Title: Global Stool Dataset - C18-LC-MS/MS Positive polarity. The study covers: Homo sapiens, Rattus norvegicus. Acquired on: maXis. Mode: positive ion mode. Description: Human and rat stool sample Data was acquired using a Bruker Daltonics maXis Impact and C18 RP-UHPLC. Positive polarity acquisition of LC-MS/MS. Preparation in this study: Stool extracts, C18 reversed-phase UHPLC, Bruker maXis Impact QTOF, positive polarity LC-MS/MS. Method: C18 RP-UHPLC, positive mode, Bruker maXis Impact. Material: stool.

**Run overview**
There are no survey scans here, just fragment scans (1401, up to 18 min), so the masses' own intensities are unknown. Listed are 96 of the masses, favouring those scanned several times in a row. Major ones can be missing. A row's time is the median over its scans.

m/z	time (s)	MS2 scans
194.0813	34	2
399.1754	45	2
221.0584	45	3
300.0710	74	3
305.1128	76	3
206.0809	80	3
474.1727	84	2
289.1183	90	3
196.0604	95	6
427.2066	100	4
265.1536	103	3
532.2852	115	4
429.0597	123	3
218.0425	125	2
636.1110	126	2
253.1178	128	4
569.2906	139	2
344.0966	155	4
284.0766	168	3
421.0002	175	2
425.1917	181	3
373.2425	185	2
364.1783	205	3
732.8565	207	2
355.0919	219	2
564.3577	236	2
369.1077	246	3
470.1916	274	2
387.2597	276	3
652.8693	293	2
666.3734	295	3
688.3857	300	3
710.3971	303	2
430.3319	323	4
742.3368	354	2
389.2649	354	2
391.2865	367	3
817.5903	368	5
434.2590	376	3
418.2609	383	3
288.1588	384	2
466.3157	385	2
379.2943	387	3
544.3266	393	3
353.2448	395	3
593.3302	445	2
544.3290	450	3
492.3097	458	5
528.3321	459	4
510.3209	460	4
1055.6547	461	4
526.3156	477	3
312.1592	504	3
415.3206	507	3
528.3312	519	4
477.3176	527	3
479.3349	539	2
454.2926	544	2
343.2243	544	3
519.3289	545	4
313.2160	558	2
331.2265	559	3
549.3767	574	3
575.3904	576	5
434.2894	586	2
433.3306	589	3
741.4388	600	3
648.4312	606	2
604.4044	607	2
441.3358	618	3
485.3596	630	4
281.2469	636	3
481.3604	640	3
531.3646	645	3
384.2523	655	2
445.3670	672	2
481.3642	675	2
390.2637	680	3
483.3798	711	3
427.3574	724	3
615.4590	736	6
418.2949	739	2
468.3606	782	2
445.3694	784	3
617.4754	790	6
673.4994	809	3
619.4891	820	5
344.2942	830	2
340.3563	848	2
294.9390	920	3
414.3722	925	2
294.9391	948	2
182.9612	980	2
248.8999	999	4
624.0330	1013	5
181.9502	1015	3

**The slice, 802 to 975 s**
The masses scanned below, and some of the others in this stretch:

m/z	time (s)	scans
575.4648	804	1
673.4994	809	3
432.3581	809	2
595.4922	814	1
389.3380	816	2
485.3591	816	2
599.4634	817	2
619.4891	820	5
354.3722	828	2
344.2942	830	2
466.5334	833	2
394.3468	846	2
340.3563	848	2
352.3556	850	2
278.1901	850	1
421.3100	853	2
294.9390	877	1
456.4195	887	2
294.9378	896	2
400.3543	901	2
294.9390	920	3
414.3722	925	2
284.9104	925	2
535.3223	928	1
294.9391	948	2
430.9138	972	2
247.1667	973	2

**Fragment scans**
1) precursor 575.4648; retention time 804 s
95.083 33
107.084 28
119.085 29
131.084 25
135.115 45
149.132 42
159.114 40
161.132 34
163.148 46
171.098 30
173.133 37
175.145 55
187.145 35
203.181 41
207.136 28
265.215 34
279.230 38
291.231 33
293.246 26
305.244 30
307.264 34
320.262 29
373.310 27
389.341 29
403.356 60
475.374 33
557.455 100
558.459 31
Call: Tentative composition C36H63O5+.
Peak assignments: 557.455 C36H61O4+ (loss of H2O); 475.374 C30H51O4+; 403.356 C27H47O2+; 389.341 C26H45O2+; 373.310 C25H41O2+; 307.264 C20H35O2+; 293.246 C19H33O2+; 291.231 C19H31O2+; 279.230 C18H31O2+; 265.215 C17H29O2+; 207.136 C13H19O2+; 173.133 C13H17+; 163.148 C12H19+; 161.132 C12H17+; 149.132 C11H17+; 135.115 C10H15+; 131.084 C10H11+; 119.085 C9H11+; 107.084 C8H11+

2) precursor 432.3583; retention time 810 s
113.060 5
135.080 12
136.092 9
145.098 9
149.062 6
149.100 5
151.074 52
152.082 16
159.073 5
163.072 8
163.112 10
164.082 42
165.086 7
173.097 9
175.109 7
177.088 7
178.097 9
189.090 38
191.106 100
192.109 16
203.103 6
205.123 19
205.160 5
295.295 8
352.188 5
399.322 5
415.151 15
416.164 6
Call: Candidate ion formulas, none certain: C26H46N3O2+ 0.21. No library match.

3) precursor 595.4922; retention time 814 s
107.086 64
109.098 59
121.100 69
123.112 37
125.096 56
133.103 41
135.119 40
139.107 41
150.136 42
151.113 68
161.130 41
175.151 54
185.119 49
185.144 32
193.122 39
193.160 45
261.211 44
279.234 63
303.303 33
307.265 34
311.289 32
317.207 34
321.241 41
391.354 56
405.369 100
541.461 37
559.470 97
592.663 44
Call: Composition C36H67O6+; not identified further.

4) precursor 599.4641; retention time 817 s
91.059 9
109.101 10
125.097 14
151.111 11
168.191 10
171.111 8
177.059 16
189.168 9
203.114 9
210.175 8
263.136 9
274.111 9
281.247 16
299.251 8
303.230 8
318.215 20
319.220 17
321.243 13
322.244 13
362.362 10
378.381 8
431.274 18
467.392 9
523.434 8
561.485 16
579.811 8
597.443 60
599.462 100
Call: By mass alone: 125.097 C8H13O+, 109.101 C8H13+. Candidate ion formulas, none certain: C33H63N2O7+ 0.09. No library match.

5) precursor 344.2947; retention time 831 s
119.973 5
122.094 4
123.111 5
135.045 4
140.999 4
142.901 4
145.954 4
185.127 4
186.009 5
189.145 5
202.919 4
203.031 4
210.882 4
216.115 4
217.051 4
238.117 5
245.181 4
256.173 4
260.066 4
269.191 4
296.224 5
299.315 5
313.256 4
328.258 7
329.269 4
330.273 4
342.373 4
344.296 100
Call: Tentative composition C23H38NO+. A better scan would help confirm this.

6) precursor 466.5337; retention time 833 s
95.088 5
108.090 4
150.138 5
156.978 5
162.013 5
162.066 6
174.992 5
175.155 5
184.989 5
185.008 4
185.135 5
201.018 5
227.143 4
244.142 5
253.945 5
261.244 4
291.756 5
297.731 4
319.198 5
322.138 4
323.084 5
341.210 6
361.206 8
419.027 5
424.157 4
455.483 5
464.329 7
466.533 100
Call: Tentative composition C32H68N+. A better scan would help confirm this.

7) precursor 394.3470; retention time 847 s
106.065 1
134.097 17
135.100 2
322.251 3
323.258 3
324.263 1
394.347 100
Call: Likely DODPA, CC(C)(C)CC(C)(C)c1ccc(Nc2ccc(C(C)(C)CC(C)(C)C)cc2)cc1 (C28H43N, [M+H]+). Likely class: Benzene and substituted derivatives.
Possible structures for C28H43N [M+H]+ (probability): DODPA, CC(C)(C)CC(C)(C)c1ccc(Nc2ccc(C(C)(C)CC(C)(C)C)cc2)cc1 0.71; CCCCCC(C)(C)c1ccc(Nc2ccc(C(C)(C)CCCCC)cc2)cc1 0.12; CCC(C)(C)C(C)(C)c1ccc(Nc2ccc(C(C)(C)C(C)(C)CC)cc2)cc1 0.04; none of these 0.13
Peak assignments: 394.347 C28H44N+ (precursor); 322.251 C23H32N+ (*C(C)(C)c1ccc(Nc2ccc(C(C)(C)CC(C)(C)C)cc2)cc1); 134.097 C9H12N+

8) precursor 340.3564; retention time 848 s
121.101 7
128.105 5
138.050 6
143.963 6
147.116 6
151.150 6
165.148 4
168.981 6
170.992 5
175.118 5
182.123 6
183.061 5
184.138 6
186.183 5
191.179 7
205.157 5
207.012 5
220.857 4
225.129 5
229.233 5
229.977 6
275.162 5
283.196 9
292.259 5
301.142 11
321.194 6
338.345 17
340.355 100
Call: Tentative composition C22H46NO+. This spectrum alone may not be enough to confirm it.

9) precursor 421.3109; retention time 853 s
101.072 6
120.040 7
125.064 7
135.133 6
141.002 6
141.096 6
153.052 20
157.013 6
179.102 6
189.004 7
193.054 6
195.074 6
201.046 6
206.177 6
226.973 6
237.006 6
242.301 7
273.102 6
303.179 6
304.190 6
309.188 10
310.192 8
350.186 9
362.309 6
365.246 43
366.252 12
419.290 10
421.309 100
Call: Precursor loses C4H8 to 365.246. By mass alone: 101.072 C4H9N2O+. No confident formula. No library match.

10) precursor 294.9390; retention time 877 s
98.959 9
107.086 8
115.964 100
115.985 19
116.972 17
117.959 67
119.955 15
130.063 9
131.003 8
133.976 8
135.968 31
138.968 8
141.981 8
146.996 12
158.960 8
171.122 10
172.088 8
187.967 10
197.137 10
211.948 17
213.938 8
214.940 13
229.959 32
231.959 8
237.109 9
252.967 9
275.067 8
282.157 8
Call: No confident formula. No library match.

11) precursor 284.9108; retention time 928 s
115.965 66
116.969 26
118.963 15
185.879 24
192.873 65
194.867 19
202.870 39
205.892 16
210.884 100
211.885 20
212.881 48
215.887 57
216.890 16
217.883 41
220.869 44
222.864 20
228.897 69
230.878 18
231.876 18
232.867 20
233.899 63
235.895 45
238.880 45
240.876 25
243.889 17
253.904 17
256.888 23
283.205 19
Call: Reads as inorganic or metal-containing ion.

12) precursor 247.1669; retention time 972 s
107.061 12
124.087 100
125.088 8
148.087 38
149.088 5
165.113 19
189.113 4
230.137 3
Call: Tentative composition C12H19N6+.
Peak assignments: 189.113 C10H13N4+ (loss of C2H6N2); 165.113 C8H13N4+ (loss of C4H6N2); 148.087 C8H10N3+ (loss of C4H9N3); 124.087 C6H10N3+; 107.061 C6H7N2+

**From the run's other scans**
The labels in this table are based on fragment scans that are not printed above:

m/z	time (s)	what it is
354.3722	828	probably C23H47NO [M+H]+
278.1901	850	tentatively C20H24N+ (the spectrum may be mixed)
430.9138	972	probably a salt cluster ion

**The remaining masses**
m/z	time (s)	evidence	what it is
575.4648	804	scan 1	tentatively C36H63O5+
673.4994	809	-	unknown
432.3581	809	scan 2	unknown
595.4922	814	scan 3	probably C36H67O6+
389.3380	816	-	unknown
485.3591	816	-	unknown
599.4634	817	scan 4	unknown
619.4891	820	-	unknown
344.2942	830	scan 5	tentatively C23H38NO+
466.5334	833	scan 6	tentatively C32H68N+
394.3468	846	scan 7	likely DODPA, C28H43N [M+H]+, usually a lab contaminant
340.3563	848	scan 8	tentatively C22H46NO+
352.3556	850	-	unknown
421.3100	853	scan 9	unknown
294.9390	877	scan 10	unknown
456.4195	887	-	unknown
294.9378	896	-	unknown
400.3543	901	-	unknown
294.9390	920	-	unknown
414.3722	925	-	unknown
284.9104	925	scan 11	probably an inorganic or metal-containing ion
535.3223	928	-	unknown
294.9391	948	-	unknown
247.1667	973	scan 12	tentatively C12H19N6+